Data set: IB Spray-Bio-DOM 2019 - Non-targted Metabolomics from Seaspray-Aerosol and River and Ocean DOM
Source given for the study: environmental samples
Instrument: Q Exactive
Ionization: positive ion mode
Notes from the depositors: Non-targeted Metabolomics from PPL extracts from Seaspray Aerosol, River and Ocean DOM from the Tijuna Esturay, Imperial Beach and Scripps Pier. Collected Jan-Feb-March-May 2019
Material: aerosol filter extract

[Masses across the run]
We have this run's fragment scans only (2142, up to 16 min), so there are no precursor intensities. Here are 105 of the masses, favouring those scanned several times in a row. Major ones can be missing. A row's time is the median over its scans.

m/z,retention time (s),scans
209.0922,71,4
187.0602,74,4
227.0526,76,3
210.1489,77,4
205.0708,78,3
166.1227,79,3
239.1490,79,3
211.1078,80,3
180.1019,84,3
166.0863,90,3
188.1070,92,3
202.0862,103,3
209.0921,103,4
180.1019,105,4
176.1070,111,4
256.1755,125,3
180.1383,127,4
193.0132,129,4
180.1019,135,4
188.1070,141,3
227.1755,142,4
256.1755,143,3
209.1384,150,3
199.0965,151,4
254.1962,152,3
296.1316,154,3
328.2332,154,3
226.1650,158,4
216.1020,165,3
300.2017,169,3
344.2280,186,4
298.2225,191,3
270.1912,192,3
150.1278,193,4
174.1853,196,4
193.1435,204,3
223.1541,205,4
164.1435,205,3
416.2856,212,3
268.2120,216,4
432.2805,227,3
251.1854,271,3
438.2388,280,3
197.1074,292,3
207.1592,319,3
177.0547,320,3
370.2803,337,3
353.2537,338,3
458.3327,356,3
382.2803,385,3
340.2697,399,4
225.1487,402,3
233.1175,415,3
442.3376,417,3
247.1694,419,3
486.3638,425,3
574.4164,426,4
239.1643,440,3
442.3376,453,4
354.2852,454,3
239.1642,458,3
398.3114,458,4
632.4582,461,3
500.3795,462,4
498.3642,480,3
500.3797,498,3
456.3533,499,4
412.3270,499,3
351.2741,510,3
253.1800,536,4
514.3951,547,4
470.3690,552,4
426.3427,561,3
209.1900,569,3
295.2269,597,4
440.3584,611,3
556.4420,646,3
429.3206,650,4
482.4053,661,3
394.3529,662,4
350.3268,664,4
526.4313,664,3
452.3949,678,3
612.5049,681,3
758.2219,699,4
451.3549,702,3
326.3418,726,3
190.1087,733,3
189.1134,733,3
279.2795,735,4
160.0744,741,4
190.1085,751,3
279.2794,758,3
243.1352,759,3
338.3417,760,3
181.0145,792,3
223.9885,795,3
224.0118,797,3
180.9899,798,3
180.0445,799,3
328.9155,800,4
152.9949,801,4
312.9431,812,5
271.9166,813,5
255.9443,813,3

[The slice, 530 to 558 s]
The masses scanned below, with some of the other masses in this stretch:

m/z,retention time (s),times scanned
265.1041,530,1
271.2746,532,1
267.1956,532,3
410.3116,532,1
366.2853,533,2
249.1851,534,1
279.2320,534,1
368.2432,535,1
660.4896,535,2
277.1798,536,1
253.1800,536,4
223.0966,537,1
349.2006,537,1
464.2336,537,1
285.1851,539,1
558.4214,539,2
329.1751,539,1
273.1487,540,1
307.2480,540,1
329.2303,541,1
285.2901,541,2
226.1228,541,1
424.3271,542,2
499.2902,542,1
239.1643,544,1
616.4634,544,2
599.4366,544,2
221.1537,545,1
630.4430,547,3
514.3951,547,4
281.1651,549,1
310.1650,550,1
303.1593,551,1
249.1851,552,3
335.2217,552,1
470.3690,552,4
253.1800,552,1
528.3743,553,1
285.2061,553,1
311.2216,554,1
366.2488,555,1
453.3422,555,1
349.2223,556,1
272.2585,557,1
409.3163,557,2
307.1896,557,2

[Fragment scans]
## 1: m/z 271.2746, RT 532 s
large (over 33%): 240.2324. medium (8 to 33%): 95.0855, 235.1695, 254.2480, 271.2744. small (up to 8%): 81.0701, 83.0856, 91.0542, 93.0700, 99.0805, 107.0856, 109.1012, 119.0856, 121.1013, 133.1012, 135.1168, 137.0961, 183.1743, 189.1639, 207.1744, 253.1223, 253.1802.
C16H35N2O+; most likely C16H34N2O as [M+H]+. No structure assigned. (p = 0.98).
Peak formulas, by exact mass:
271.2744: C16H35N2O+ (precursor)
254.2480: C16H32NO+
240.2324: C15H30NO+
133.1012: C10H13+
121.1013: C9H13+
109.1012: C8H13+
95.0855: C7H11+
93.0700: C7H9+
81.0701: C6H9+

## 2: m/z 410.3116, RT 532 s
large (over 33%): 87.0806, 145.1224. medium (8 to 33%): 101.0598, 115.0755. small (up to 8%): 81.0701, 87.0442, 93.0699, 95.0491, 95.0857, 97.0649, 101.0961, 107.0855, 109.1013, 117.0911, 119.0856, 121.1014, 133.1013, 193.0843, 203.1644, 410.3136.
C20H44NO7+; most likely C20H40O7 as [M+NH4]+. No structure assigned. (p = 0.79).
Peak formulas, by exact mass:
410.3136: C20H44NO7+ (precursor)
203.1644: C11H23O3+
145.1224: C8H17O2+
115.0755: C6H11O2+
101.0961: C6H13O+
101.0598: C5H9O2+
97.0649: C6H9O+
87.0806: C5H11O+

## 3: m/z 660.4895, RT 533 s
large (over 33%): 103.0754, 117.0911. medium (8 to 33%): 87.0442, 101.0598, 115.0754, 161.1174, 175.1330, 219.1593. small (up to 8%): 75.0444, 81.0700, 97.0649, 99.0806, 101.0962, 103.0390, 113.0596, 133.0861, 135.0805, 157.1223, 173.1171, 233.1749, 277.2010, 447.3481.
C32H70NO12+; most likely C32H66O12 as [M+NH4]+. No structure assigned. (p = 0.97).
Peak formulas, by exact mass:
233.1749: C12H25O4+
219.1593: C11H23O4+
175.1330: C9H19O3+
173.1171: C9H17O3+
161.1174: C8H17O3+
117.0911: C6H13O2+
115.0754: C6H11O2+
103.0754: C5H11O2+
101.0962: C6H13O+
101.0598: C5H9O2+
99.0806: C6H11O+
97.0649: C6H9O+
87.0442: C4H7O2+
Chance of each structure for C32H66O12 [M+NH4]+:
CC(O)COC(C)COC(C)COC(C)COC(C)COC(C)COC(C)COC(C)COC(C)COC(C)COCCO (in silico) 0.08
CC(CO)OCC(C)OCC(C)OCC(C)OCC(C)OCC(C)OCC(C)OCC(C)OCC(C)OCC(C)OCCO (in silico) 0.06
CCOCC(O)COC(C)COC(C)COC(C)COC(C)COC(C)COC(C)COC(C)COC(C)COC(C)CO 0.04
none of these 0.82

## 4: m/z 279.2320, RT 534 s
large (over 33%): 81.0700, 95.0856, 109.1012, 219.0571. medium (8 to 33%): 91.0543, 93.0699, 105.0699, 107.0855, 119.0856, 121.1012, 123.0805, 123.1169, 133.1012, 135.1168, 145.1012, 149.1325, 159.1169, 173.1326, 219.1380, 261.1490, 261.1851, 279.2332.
The ion is C18H31O2+. (p = 1.00).
Peak formulas, by exact mass:
279.2332: C18H31O2+ (precursor)
149.1325: C11H17+
145.1012: C11H13+
135.1168: C10H15+
133.1012: C10H13+
123.1169: C9H15+
123.0805: C8H11O+
121.1012: C9H13+
119.0856: C9H11+
109.1012: C8H13+
107.0855: C8H11+
105.0699: C8H9+
95.0856: C7H11+
93.0699: C7H9+
91.0543: C7H7+
81.0700: C6H9+

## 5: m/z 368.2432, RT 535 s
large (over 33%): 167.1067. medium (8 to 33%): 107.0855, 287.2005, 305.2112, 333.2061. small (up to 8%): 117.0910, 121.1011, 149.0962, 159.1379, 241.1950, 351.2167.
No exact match. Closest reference: 9-hydroxy-7-(2-hydroxypropan-2-yl)-1,4a-dimethyl-2,3,4,9,10,10a-hexahydrophenanthrene-1-carboxylic acid, CC(C)(O)c1ccc2c(c1)C(O)CC1C(C)(C(=O)O)CCCC21C ([M+NH4]+ 350.2326), shifted by +18.0106 (+H2O). That gives C20H34NO5+. The link is tentative.
Peak formulas, by exact mass:
351.2167: C20H31O5+
333.2061: C20H29O4+
305.2112: C19H29O3+
287.2005: C19H27O2+
241.1950: C18H25+
167.1067: C10H15O2+
149.0962: C10H13O+
121.1011: C9H13+
107.0855: C8H11+

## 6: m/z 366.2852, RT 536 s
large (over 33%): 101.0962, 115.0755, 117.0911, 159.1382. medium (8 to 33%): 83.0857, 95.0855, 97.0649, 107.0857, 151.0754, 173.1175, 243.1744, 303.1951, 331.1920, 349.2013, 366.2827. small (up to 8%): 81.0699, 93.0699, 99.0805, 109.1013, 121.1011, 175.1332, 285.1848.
C18H40NO6+; most likely C18H36O6 as [M+NH4]+. No structure assigned. (p = 0.95).
Peak formulas, by exact mass:
366.2827: C18H40NO6+ (precursor)
175.1332: C9H19O3+
173.1175: C9H17O3+
159.1382: C9H19O2+
151.0754: C9H11O2+
121.1011: C9H13+
117.0911: C6H13O2+
115.0755: C6H11O2+
109.1013: C8H13+
107.0857: C8H11+
101.0962: C6H13O+
99.0805: C6H11O+
97.0649: C6H9O+
95.0855: C7H11+
93.0699: C7H9+
83.0857: C6H11+
81.0699: C6H9+

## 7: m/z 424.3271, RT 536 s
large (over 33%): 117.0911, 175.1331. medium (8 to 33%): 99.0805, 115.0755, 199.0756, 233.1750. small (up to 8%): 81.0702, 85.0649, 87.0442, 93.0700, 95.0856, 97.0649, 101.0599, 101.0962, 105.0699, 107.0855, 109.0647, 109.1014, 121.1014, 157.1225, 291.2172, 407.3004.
C21H46NO7+; most likely C21H42O7 as [M+NH4]+. No structure assigned. (p = 0.96).
Peak formulas, by exact mass:
407.3004: C21H43O7+
233.1750: C12H25O4+
175.1331: C9H19O3+
157.1225: C9H17O2+
117.0911: C6H13O2+
115.0755: C6H11O2+
101.0962: C6H13O+
101.0599: C5H9O2+
99.0805: C6H11O+
87.0442: C4H7O2+
81.0702: C6H9+
Chance of each structure for C21H42O7 [M+NH4]+:
1,5,9,13,17,21,25-heptaoxacyclooctacosane, C1COCCCOCCCOCCCOCCCOCCCOCCCOC1 0.43
CC1COC(C)COC(C)COC(C)COC(C)COC(C)COC(C)CO1 (in silico) 0.03
none of these 0.54

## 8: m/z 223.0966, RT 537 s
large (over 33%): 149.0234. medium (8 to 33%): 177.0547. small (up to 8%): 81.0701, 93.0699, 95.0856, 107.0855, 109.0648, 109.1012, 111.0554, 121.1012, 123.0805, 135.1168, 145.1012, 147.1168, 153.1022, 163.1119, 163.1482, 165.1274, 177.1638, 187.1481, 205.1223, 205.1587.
C12H15O4+; most likely C12H14O4 as [M+H]+. No structure assigned. (p = 0.98).
Peak formulas, by exact mass:
177.0547: C10H9O3+
149.0234: C8H5O3+
121.1012: C9H13+
107.0855: C8H11+
95.0856: C7H11+
93.0699: C7H9+
81.0701: C6H9+
Chance of each structure for C12H14O4 [M+H]+:
Diethyl phthalate, CCOC(=O)c1ccccc1C(=O)OCC 0.34
Monobutyl phthalate, CCCCOC(=O)c1ccccc1C(=O)O 0.06
none of these 0.60

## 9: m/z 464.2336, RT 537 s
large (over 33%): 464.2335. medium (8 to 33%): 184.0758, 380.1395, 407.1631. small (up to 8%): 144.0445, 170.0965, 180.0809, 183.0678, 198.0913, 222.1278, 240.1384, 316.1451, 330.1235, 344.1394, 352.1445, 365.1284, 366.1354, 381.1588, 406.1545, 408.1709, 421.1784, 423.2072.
Candidate ion formulas, none certain: C30H30N3O2+, score 0.79. Top candidate: [M+H]+ of C30H29N3O2. Under C30H30N3O2+: assigned ions: 423.2072 C28H27N2O2+, 408.1709 C26H22N3O2+, 406.1545 C26H20N3O2+, 381.1588 C25H21N2O2+, 380.1395 C24H18N3O2+, 365.1284 C24H17N2O2+, 352.1445 C23H18N3O+, 344.1394 C21H18N3O2+, 330.1235 C20H16N3O2+, 316.1451 C20H18N3O+, 240.1384 C16H18NO+, 222.1278 C16H16N+, 198.0913 C13H12NO+, 184.0758 C12H10NO+, 180.0809 C13H10N+, 170.0965 C12H12N+, 144.0445 C9H6NO+.

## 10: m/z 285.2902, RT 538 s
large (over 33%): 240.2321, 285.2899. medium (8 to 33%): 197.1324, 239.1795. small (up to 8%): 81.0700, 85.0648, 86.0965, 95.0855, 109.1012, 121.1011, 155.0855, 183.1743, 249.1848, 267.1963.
Likely N-[3-(Dimethylamino)propyl]dodecanamide, CCCCCCCCCCCC(=O)NCCCN(C)C or a close isomer (C17H36N2O, [M+H]+). (p = 0.76).
Peak formulas, by exact mass:
285.2899: C17H37N2O+ (precursor)
240.2321: C15H30NO+
95.0855: C7H11+
Chance of each structure for C17H36N2O [M+H]+:
N-[3-(Dimethylamino)propyl]dodecanamide, CCCCCCCCCCCC(=O)NCCCN(C)C 0.46
none of these 0.54

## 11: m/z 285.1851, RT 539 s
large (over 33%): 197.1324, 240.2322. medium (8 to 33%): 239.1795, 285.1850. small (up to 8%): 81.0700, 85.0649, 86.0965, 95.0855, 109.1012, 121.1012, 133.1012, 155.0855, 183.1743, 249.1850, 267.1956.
Tentative composition C19H25O2+.

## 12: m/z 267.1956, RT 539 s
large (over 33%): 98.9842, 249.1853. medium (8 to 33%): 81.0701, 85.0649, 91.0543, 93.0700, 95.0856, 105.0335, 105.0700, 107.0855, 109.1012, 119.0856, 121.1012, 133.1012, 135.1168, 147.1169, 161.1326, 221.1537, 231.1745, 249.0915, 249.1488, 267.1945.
The ion is C16H27O3+. (p = 1.00).
Peak formulas, by exact mass:
267.1945: C16H27O3+ (precursor)
249.1853: C16H25O2+
231.1745: C16H23O+
221.1537: C14H21O2+
161.1326: C12H17+
147.1169: C11H15+
135.1168: C10H15+
133.1012: C10H13+
121.1012: C9H13+
119.0856: C9H11+
109.1012: C8H13+
107.0855: C8H11+
105.0700: C8H9+
105.0335: C7H5O+
95.0856: C7H11+
93.0700: C7H9+
91.0543: C7H7+
85.0649: C5H9O+
81.0701: C6H9+

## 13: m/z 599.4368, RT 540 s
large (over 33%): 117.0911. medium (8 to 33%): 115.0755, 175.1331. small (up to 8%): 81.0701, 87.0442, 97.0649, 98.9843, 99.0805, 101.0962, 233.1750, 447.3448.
[M+H]+ of C30H62O11; best candidate, uncertain: PPG (10), CC(O)COC(C)COC(C)COC(C)COC(C)COC(C)COC(C)COC(C)COC(C)COC(C)CO. (p = 0.51).
Peak formulas, by exact mass:
233.1750: C12H25O4+
175.1331: C9H19O3+
117.0911: C6H13O2+
115.0755: C6H11O2+
101.0962: C6H13O+
99.0805: C6H11O+
87.0442: C4H7O2+
Chance of each structure for C30H62O11 [M+H]+:
PPG (10), CC(O)COC(C)COC(C)COC(C)COC(C)COC(C)COC(C)COC(C)COC(C)COC(C)CO 0.51
CC(O)COC(C)COC(C)COC(C)COC(C)COCC(C)OCC(C)OCC(C)OCC(C)OCC(C)O 0.09
none of these 0.40

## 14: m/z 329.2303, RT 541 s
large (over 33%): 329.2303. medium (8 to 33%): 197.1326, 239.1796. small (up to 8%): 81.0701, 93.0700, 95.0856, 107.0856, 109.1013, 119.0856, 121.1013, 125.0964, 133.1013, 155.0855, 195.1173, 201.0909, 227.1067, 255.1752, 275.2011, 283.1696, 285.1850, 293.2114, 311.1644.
The ion is C16H34NaO5+. Another ion of the same compound would help confirm this.

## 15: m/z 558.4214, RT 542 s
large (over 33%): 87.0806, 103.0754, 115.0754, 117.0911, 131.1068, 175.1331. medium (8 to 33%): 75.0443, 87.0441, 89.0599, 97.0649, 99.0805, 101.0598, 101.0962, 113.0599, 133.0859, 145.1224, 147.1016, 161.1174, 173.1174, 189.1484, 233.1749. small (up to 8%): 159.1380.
Tentative composition C27H60NO10+. This spectrum alone may not be enough to confirm it. (p = 0.81).
Peak formulas, by exact mass:
233.1749: C12H25O4+
189.1484: C10H21O3+
175.1331: C9H19O3+
173.1174: C9H17O3+
161.1174: C8H17O3+
159.1380: C9H19O2+
147.1016: C7H15O3+
145.1224: C8H17O2+
133.0859: C6H13O3+
131.1068: C7H15O2+
117.0911: C6H13O2+
115.0754: C6H11O2+
113.0599: C6H9O2+
103.0754: C5H11O2+
101.0962: C6H13O+
101.0598: C5H9O2+
99.0805: C6H11O+
97.0649: C6H9O+
89.0599: C4H9O2+
87.0806: C5H11O+
87.0441: C4H7O2+
75.0443: C3H7O2+
Chance of each structure for C27H56O10 [M+NH4]+:
PPG (9), CC(O)COC(C)COC(C)COC(C)COC(C)COC(C)COC(C)COC(C)COC(C)CO 0.13
none of these 0.87

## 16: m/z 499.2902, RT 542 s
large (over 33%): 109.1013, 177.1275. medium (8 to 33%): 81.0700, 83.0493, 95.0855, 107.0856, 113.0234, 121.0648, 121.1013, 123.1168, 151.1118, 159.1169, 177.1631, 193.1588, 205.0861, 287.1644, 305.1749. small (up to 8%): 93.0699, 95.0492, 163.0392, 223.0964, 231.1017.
C26H43O9+; most likely C26H42O9 as [M+H]+. No structure assigned. (p = 0.82).
Peak formulas, by exact mass:
305.1749: C18H25O4+
231.1017: C14H15O3+
223.0964: C12H15O4+
205.0861: C12H13O3+
193.1588: C13H21O+
177.1631: C13H21+
177.1275: C12H17O+
163.0392: C9H7O3+
159.1169: C12H15+
151.1118: C10H15O+
123.1168: C9H15+
121.1013: C9H13+
121.0648: C8H9O+
113.0234: C5H5O3+
109.1013: C8H13+
107.0856: C8H11+
95.0855: C7H11+
95.0492: C6H7O+
93.0699: C7H9+
83.0493: C5H7O+
81.0700: C6H9+
Chance of each structure for C26H42O9 [M+H]+:
Pseudomonic acid D, CC(=CC(=O)OCCCCC=CCCC(=O)O)CC1OCC(CC2OC2C(C)C(C)O)C(O)C1O 0.47
none of these 0.53

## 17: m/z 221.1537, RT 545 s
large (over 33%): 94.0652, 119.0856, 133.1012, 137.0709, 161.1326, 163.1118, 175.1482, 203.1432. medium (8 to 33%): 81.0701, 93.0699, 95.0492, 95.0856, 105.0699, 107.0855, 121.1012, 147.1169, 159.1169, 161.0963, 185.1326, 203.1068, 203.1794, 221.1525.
The ion is C14H21O2+. (p = 1.00).
Peak formulas, by exact mass:
221.1525: C14H21O2+ (precursor)
203.1432: C14H19O+
185.1326: C14H17+
175.1482: C13H19+
163.1118: C11H15O+
161.1326: C12H17+
161.0963: C11H13O+
159.1169: C12H15+
147.1169: C11H15+
133.1012: C10H13+
121.1012: C9H13+
119.0856: C9H11+
107.0855: C8H11+
105.0699: C8H9+
95.0856: C7H11+
95.0492: C6H7O+
93.0699: C7H9+
81.0701: C6H9+

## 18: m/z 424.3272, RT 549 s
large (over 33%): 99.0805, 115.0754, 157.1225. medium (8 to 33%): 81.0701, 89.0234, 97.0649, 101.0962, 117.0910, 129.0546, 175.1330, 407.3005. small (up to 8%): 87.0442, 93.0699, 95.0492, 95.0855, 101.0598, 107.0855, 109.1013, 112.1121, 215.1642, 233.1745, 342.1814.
[M+NH4]+ of C21H42O7; best candidate, uncertain: C=CCOCC(C)OCC(C)OCC(C)OCC(C)OCC(C)OCC(C)O. (p = 0.59). Likely class: Organooxygen compounds.
Peak formulas, by exact mass:
407.3005: C21H43O7+
233.1745: C12H25O4+
215.1642: C12H23O3+
175.1330: C9H19O3+
157.1225: C9H17O2+
129.0546: C6H9O3+
117.0910: C6H13O2+
115.0754: C6H11O2+
109.1013: C8H13+
107.0855: C8H11+
101.0962: C6H13O+
101.0598: C5H9O2+
99.0805: C6H11O+
97.0649: C6H9O+
95.0855: C7H11+
89.0234: C3H5O3+
87.0442: C4H7O2+
81.0701: C6H9+
Chance of each structure for C21H42O7 [M+NH4]+:
C=CCOCC(C)OCC(C)OCC(C)OCC(C)OCC(C)OCC(C)O 0.59
none of these 0.41

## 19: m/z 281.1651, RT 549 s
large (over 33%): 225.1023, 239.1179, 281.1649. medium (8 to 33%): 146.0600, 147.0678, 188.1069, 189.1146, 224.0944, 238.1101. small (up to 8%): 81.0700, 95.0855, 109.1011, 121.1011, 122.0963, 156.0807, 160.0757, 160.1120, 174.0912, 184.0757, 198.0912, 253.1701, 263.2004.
Tentative composition C18H21N2O+. (p = 0.73).
Peak formulas, by exact mass:
281.1649: C18H21N2O+ (precursor)
239.1179: C15H15N2O+
238.1101: C15H14N2O+•
225.1023: C14H13N2O+
224.0944: C14H12N2O+•
189.1146: C12H15NO+•
188.1069: C12H14NO+
174.0912: C11H12NO+
147.0678: C9H9NO+•
146.0600: C9H8NO+

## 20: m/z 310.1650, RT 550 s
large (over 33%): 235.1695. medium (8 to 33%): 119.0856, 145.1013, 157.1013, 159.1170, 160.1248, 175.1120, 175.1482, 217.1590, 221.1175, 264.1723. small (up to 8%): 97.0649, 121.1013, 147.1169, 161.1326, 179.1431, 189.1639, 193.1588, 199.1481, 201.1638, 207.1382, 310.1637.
Tentative composition C16H24NO5+. (p = 0.65).
Peak formulas, by exact mass:
310.1637: C16H24NO5+ (precursor)
235.1695: C15H23O2+
221.1175: C13H17O3+
217.1590: C15H21O+
207.1382: C13H19O2+
201.1638: C15H21+
199.1481: C15H19+
193.1588: C13H21O+
189.1639: C14H21+
179.1431: C12H19O+
175.1482: C13H19+
175.1120: C12H15O+
161.1326: C12H17+
160.1248: C12H16+•
159.1170: C12H15+
157.1013: C12H13+
147.1169: C11H15+
145.1013: C11H13+
121.1013: C9H13+
119.0856: C9H11+
97.0649: C6H9O+

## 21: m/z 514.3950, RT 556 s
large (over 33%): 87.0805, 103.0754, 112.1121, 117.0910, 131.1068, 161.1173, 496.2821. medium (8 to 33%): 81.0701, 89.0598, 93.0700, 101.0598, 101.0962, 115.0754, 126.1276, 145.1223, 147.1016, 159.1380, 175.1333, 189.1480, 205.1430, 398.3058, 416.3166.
The ion is C25H56NO9+. (p = 0.93). Likely class: Organooxygen compounds. This scan alone may not settle the call.
Peak formulas, by exact mass:
205.1430: C10H21O4+
189.1480: C10H21O3+
175.1333: C9H19O3+
161.1173: C8H17O3+
159.1380: C9H19O2+
147.1016: C7H15O3+
145.1223: C8H17O2+
131.1068: C7H15O2+
117.0910: C6H13O2+
115.0754: C6H11O2+
103.0754: C5H11O2+
101.0962: C6H13O+
101.0598: C5H9O2+
93.0700: C7H9+
89.0598: C4H9O2+
87.0805: C5H11O+
81.0701: C6H9+

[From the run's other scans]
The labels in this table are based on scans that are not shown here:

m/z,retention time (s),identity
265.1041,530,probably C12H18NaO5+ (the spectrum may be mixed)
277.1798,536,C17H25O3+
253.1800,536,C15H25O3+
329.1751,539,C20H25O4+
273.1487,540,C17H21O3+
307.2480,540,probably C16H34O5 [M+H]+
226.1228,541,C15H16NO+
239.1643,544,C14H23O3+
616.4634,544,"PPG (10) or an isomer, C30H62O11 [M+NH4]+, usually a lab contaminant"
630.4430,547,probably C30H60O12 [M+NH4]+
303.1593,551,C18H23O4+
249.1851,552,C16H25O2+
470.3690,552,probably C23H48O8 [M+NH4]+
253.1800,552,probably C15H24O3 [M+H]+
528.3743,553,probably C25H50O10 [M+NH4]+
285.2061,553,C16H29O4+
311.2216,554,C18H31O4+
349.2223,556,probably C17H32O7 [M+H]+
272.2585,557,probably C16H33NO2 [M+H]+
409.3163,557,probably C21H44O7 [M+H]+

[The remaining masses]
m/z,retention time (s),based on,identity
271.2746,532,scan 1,probably C16H34N2O [M+H]+
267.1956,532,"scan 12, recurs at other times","C16H27O3+ (perhaps background, or a peak's tail)"
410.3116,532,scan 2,probably C20H40O7 [M+NH4]+
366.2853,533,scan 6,probably C18H36O6 [M+NH4]+
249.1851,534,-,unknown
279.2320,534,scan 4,C18H31O2+
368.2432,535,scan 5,C20H34NO5+
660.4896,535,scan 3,probably C32H66O12 [M+NH4]+
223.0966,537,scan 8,probably C12H14O4 [M+H]+
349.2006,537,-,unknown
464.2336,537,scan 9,unknown
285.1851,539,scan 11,tentatively C19H25O2+
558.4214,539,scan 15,tentatively C27H60NO10+
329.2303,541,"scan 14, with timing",probably [M+Na]+ of the molecule that gives 307.2480 (C16H34O5)
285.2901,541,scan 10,"likely N-[3-(Dimethylamino)propyl]dodecanamide or an isomer, C17H36N2O [M+H]+, usually a lab contaminant"
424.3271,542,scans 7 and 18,"tentatively C=CCOCC(C)OCC(C)OCC(C)OCC(C)OCC(C)OCC(C)O, C21H42O7 [M+NH4]+, usually a lab contaminant"
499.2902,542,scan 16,probably C26H42O9 [M+H]+
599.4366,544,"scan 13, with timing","probably [M+H]+ of the molecule that gives 616.4634 (PPG (10) or an isomer), usually a lab contaminant"
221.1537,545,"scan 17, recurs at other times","C14H21O2+ (perhaps background, or a peak's tail)"
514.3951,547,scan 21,probably C25H56NO9+
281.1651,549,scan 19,tentatively C18H21N2O+
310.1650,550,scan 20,tentatively C16H24NO5+
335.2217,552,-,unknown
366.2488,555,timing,probably [M+NH4]+ of the molecule that gives 349.2223 (C17H32O7)
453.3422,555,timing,probably [M+H]+ of the molecule that gives 470.3690 (C23H48O8)
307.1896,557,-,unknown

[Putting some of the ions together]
- At 540 s, 2 masses probably come from one molecule, C16H34O5: 307.2480 [M+H]+ and 329.2303 [M+Na]+.
- At 544 s, 2 masses probably come from one molecule, PPG (10) or an isomer (C30H62O11), usually a lab contaminant: 616.4634 [M+NH4]+ and 599.4366 [M+H]+.
- At 552 s, 2 masses probably come from one molecule, C23H48O8: 470.3690 [M+NH4]+ and 453.3422 [M+H]+.
- At 556 s, 2 masses probably come from one molecule, C17H32O7: 349.2223 [M+H]+ and 366.2488 [M+NH4]+.